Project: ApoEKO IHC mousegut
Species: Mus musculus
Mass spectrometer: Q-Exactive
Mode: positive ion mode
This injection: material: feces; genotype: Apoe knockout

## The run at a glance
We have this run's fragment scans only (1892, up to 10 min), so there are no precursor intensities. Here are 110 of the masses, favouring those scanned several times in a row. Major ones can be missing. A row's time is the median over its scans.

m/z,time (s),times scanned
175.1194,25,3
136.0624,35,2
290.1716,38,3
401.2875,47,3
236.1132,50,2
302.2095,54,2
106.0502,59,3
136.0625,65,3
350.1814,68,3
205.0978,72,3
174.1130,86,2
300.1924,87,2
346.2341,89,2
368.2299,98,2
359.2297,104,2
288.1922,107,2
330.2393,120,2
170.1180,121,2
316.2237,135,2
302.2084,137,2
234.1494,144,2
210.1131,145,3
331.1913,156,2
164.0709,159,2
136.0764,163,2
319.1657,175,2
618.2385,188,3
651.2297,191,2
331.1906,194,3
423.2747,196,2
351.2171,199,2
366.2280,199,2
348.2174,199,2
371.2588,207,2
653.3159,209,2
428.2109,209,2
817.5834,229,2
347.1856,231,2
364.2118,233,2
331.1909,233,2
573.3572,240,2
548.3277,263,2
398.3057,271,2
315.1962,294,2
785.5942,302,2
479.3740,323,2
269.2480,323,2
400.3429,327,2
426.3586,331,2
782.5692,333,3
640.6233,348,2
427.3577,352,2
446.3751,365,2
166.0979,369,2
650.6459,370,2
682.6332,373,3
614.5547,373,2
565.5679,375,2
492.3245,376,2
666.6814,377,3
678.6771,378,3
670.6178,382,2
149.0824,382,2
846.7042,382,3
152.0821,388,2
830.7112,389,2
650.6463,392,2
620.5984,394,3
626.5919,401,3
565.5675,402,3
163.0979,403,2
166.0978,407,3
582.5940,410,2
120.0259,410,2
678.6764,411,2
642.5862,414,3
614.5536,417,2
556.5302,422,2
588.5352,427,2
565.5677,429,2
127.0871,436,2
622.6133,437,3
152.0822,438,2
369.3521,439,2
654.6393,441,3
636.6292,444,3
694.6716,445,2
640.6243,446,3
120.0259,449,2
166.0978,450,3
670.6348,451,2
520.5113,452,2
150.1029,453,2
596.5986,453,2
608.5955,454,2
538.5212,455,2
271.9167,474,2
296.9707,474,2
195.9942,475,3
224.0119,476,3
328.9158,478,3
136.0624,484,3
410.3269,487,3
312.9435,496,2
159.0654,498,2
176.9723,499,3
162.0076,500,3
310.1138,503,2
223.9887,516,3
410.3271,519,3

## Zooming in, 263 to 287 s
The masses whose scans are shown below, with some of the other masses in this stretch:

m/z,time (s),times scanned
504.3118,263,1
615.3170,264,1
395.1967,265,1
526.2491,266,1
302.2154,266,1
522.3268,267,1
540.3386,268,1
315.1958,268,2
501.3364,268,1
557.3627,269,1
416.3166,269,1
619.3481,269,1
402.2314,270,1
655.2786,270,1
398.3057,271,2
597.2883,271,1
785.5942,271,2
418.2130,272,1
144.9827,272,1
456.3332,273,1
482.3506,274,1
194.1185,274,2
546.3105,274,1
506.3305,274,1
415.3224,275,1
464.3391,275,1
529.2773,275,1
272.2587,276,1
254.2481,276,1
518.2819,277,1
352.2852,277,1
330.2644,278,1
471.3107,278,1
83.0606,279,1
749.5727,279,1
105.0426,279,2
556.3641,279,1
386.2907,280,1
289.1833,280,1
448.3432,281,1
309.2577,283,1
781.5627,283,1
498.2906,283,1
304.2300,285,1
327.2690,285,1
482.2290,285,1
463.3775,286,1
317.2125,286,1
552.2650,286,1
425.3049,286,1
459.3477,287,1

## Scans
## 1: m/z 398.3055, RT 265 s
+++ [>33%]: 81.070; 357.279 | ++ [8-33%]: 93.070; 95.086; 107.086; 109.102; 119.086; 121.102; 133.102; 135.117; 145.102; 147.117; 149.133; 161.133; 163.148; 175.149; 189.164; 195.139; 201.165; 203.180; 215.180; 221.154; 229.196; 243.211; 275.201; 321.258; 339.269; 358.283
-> Assigned ions: 357.279 C24H37O2+, 161.133 C12H17+, 95.086 C7H11+, 81.070 C6H9+. Best ion formula, uncertain: C26H40NO2+.
Ranked candidates for C26H43NO4 [M+H-2H2O]+:
- CC(=O)NC1CC2CC(O)CCC2(C)C2CCC3(C)C(C(C)CCC(=O)O)CCC3C12: 0.10
- CC(=O)NC1CCC2(C)C(C1)CC(O)C1C2CCC2(C)C(C(C)CCC(=O)O)CCC12 (in silico): 0.07
- something else: 0.83

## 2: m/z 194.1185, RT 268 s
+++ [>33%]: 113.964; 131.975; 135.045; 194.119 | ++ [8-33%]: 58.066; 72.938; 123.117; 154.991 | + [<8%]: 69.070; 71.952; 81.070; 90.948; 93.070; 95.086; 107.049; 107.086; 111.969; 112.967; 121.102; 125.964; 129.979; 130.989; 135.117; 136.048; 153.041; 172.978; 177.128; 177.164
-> Best ion formula, uncertain: C11H16NO2+.

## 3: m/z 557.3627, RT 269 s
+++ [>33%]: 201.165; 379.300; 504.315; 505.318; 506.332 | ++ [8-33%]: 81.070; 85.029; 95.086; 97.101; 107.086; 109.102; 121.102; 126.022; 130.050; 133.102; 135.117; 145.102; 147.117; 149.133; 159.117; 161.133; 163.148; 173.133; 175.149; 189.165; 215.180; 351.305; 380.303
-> Peaks explained: 504.315 C29H46NO4S+, 201.165 C15H21+, 161.133 C12H17+, 85.029 C4H5O2+. Likely formula C29H49NO6S ([M+NH4]+, ion C29H53N2O6S+). Class: Steroids and steroid derivatives.

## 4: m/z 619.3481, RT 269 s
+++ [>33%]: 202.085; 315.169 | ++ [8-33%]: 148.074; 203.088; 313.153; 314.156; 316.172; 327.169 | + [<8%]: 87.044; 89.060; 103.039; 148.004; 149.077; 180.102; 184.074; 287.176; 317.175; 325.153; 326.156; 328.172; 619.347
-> Likely Stercobilinogen, CCC1C(=O)NC(Cc2[nH]c(Cc3[nH]c(CC4NC(=O)C(C)C4CC)c(C)c3CCC(=O)O)c(CCC(=O)O)c2C)C1C (C33H48N4O6, [M+Na]+). A better scan would help confirm this.
Ranked candidates for C33H48N4O6 [M+Na]+:
- Stercobilinogen, CCC1C(=O)NC(Cc2[nH]c(Cc3[nH]c(CC4NC(=O)C(C)C4CC)c(C)c3CCC(=O)O)c(CCC(=O)O)c2C)C1C: 0.70
- something else: 0.30

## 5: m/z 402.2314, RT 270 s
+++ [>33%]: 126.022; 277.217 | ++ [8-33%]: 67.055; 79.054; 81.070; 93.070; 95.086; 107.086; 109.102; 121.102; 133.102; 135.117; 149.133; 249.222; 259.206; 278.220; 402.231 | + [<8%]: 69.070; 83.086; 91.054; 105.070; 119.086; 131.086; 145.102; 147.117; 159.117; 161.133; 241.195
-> A weak lead: FA 18:3;O amide of taurine, C20H35NO5S, [M+H]+.

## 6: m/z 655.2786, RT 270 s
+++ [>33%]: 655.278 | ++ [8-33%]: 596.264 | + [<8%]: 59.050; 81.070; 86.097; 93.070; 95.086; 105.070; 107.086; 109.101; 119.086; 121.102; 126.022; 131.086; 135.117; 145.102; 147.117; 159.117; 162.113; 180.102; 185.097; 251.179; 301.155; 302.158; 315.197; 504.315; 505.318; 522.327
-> Fragments with one fitting formula: 162.113 C7H16NO3+, 121.102 C9H13+, 109.101 C8H13+, 95.086 C7H11+, 81.070 C6H9+.

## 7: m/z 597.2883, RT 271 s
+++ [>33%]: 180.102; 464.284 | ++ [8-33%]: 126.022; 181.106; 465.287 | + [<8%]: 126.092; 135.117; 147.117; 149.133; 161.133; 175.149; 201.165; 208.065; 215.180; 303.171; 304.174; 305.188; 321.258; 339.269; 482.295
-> Likely Taurochenodeoxycholic acid 3-sulfate, CC(CCC(=O)NCCS(=O)(=O)O)C1CCC2C3C(O)CC4CC(OS(=O)(=O)O)CCC4(C)C3CCC12C or a close isomer (C26H45NO9S2, [M+NH4]+). Class: Steroids and steroid derivatives.
Ranked candidates for C26H45NO9S2 [M+NH4]+:
- Taurochenodeoxycholic acid 3-sulfate, CC(CCC(=O)NCCS(=O)(=O)O)C1CCC2C3C(O)CC4CC(OS(=O)(=O)O)CCC4(C)C3CCC12C: 0.44
- Taurochenodeoxycholic acid 7-sulfate, CC(CCC(=O)NCCS(=O)(=O)O)C1CCC2C3C(OS(=O)(=O)O)CC4CC(O)CCC4(C)C3CCC12C: 0.08
- taurodeoxycholic acid 3-sulfate, CC(CCC(=O)NCCS(=O)(=O)O)C1CCC2C3CCC4CC(OS(=O)(=O)O)CCC4(C)C3CC(O)C12C: 0.07
- something else: 0.41

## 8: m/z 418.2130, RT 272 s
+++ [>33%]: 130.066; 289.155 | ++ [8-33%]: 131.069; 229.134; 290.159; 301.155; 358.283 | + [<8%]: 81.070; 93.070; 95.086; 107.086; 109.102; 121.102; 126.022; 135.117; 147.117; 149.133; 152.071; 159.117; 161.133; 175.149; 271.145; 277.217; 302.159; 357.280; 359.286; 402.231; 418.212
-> Assigned product ions: 301.155 C17H21N2O3+, 289.155 C16H21N2O3+, 229.134 C14H17N2O+, 130.066 C9H8N+. Likely formula C25H27N3O3 ([M+H]+, ion C25H28N3O3+).

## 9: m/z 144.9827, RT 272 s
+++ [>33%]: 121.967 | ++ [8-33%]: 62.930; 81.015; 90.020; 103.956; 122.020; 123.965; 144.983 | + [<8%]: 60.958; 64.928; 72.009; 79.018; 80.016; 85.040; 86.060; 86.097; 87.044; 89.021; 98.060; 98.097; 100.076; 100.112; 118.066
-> Reads as inorganic or metal-containing ion. A better scan would help confirm this.

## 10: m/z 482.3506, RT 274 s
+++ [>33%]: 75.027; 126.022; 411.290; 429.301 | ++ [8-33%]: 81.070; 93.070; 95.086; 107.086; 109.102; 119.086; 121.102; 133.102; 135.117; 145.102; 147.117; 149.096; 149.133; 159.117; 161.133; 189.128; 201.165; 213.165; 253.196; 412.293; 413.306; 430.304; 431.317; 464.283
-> Assigned product ions: 429.301 C27H41O4+, 411.290 C27H39O3+, 149.096 C10H13O+, 95.086 C7H11+. Best ion formula, uncertain: C27H48NO6+. Class: Steroids and steroid derivatives.

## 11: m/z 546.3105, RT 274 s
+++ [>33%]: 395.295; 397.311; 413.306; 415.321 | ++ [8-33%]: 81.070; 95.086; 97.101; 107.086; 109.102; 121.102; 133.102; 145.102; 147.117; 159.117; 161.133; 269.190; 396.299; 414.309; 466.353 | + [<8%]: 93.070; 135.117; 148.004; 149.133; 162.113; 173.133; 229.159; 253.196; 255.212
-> Mass differences fit SO3 to 466.353. Fragments with one fitting formula: 159.117 C12H15+, 145.102 C11H13+, 109.102 C8H13+, 97.101 C7H13+, 95.086 C7H11+.

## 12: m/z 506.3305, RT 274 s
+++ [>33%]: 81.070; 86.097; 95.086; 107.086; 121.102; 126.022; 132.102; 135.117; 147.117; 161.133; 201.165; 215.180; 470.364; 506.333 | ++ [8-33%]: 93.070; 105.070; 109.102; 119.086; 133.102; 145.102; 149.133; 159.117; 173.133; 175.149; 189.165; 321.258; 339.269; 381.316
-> Assigned ions: 161.133 C12H17+, 132.102 C6H14NO2+, 126.022 C2H8NO3S+, 95.086 C7H11+, 86.097 C5H12N+, 81.070 C6H9+. [M+H-2H2O]+ of C29H51NO6S; a weak lead is 3alpha,7alpha-dihydroxy-5beta-cholestan-26-oyl taurine, CC(CCCC(C)C1CCC2C3C(O)CC4CC(O)CCC4(C)C3CCC12C)C(=O)NCCS(=O)(=O)O or something close to it. Class: Steroids and steroid derivatives.
Ranked candidates for C29H51NO6S [M+H-2H2O]+:
- 3alpha,7alpha-dihydroxy-5beta-cholestan-26-oyl taurine, CC(CCCC(C)C1CCC2C3C(O)CC4CC(O)CCC4(C)C3CCC12C)C(=O)NCCS(=O)(=O)O: 0.39
- something else: 0.61

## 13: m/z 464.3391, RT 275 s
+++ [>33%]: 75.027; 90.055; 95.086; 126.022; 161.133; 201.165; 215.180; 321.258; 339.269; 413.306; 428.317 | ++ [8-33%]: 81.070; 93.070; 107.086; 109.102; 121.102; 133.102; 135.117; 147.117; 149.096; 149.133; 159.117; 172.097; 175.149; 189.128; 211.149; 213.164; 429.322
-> Likely Ala-DCA, CC(NC(=O)CCC(C)C1CCC2C3CCC4CC(O)CCC4(C)C3CC(O)C12C)C(=O)O or a close isomer (C27H45NO5, [M+H]+). Class: Steroids and steroid derivatives.

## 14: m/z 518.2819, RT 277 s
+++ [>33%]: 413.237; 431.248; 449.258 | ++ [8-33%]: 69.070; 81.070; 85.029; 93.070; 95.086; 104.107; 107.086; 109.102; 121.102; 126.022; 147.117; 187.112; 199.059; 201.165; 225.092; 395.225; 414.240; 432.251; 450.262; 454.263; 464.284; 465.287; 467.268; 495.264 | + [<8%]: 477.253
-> Fragments with one fitting formula: 109.102 C8H13+, 107.086 C8H11+, 95.086 C7H11+, 85.029 C4H5O2+, 81.070 C6H9+.

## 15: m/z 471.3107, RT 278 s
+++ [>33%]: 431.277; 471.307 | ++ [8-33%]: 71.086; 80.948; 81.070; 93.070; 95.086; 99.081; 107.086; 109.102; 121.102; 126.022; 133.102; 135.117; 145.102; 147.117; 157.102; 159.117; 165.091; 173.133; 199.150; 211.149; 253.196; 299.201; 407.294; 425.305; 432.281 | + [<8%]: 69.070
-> Composition C29H43O5+; not identified further.

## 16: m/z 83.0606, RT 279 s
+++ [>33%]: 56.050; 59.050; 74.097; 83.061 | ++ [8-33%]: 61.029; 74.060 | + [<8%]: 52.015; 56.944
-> Composition C4H7N2+; not identified further.

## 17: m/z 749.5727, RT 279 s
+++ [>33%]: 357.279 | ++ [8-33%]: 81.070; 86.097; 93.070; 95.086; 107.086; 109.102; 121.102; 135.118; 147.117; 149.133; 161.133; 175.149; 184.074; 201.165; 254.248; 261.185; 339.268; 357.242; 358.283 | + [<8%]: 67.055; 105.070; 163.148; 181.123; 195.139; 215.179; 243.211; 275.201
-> Best ion formula, uncertain: C48H77O6+.

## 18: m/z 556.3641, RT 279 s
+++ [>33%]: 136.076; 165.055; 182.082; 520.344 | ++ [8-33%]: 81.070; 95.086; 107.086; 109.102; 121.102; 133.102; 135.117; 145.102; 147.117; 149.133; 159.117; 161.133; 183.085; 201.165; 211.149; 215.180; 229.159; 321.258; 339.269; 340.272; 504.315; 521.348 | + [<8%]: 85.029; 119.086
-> Tyr-DCA, C33H49NO6, [M+H]+, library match (level 2). SMILES c1cc(O)ccc1CC(NC(=O)CCC(C)C1CCC2C3CCC4CC(O)CCC4(C)C3CC(O)C12C)C(=O)O The spectrum does not separate it from Tyr-CDCA (CC(CCC(=O)NC(Cc1ccc(O)cc1)C(=O)O)C1CCC2C3C(O)CC4CC(O)CCC4(C)C3CCC12C).

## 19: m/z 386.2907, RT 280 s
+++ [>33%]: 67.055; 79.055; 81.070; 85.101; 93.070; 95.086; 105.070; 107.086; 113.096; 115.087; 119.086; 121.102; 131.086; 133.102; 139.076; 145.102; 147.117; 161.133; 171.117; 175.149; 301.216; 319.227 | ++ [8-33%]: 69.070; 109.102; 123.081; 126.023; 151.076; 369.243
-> Best ion formula, uncertain: C21H40NO5+.

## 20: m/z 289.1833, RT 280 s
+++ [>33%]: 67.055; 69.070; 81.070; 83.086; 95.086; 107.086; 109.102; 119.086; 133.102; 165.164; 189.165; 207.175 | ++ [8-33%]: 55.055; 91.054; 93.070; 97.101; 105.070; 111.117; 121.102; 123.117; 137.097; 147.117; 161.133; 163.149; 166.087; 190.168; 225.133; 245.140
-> Candidate ion formulas, none certain: C15H29O3S+ 0.78. Assuming C15H29O3S+: assigned product ions: 189.165 C14H21+, 165.164 C12H21+, 109.102 C8H13+, 95.086 C7H11+, 81.070 C6H9+, 67.055 C5H7+.

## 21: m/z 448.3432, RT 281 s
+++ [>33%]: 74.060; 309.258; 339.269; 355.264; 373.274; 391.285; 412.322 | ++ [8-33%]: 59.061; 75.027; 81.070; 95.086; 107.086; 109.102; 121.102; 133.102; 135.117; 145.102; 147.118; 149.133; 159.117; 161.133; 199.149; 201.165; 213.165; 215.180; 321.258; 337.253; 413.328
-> Best ion formula, uncertain: C27H46NO4+.

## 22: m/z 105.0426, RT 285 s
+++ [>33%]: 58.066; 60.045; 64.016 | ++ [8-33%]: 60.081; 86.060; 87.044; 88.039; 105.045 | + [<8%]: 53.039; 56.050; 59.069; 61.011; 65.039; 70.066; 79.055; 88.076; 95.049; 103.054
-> Composition C4H6N2Na+; not identified further. Another ion of the same compound would help confirm this. Some main peaks are unassigned, so the spectrum may be mixed.

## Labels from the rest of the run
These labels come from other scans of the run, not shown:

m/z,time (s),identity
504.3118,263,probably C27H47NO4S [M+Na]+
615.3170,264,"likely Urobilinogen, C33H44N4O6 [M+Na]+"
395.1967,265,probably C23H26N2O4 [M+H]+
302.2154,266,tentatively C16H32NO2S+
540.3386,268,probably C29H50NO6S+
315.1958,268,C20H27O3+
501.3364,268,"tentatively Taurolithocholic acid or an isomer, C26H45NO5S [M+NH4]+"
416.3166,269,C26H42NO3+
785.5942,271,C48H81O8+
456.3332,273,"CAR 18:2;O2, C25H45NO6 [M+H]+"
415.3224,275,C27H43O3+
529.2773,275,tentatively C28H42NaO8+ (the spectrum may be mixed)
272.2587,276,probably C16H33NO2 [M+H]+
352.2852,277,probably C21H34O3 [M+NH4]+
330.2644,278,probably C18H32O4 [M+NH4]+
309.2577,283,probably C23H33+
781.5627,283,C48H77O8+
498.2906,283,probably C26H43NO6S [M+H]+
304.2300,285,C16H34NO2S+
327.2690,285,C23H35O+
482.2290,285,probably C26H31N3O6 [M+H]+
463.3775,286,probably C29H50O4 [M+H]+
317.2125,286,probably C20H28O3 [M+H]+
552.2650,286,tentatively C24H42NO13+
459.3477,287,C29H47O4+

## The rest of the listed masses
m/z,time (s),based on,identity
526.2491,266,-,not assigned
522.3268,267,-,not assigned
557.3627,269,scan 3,probably C29H49NO6S [M+NH4]+
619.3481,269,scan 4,"likely Stercobilinogen, C33H48N4O6 [M+Na]+"
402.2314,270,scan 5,"tentatively FA 18:3;O amide of taurine, C20H35NO5S [M+H]+"
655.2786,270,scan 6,not assigned
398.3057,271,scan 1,tentatively C26H40NO2+
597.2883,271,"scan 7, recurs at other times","likely Taurochenodeoxycholic acid 3-sulfate or an isomer, C26H45NO9S2 [M+NH4]+ (perhaps background, or a peak's tail)"
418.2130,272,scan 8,probably C25H27N3O3 [M+H]+
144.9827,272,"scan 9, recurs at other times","probably an inorganic or metal-containing ion (perhaps background, or a peak's tail)"
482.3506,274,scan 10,tentatively C27H48NO6+
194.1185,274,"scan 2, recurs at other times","tentatively C11H16NO2+ (perhaps background, or a peak's tail)"
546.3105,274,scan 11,not assigned
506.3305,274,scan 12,"tentatively 3alpha,7alpha-dihydroxy-5beta-cholestan-26-oyl taurine or an isomer, C29H51NO6S [M+H-2H2O]+"
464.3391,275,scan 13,"likely Ala-DCA or an isomer, C27H45NO5 [M+H]+"
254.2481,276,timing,probably [M+H-H2O]+ of the molecule that gives 272.2587 (C16H33NO2)
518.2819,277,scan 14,not assigned
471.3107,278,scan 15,C29H43O5+
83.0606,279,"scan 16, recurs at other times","probably C4H7N2+ (perhaps background, or a peak's tail)"
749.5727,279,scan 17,tentatively C48H77O6+
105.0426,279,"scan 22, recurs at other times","probably C4H6N2Na+ (the spectrum may be mixed) (perhaps background, or a peak's tail)"
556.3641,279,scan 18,"putatively Tyr-DCA or an isomer, C33H49NO6 [M+H]+"
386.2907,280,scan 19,tentatively C21H40NO5+
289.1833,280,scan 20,not assigned
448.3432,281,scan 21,tentatively C27H46NO4+
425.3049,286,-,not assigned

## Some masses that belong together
- At 276 s, 2 masses probably come from one molecule, C16H33NO2: 272.2587 [M+H]+ and 254.2481 [M+H-H2O]+.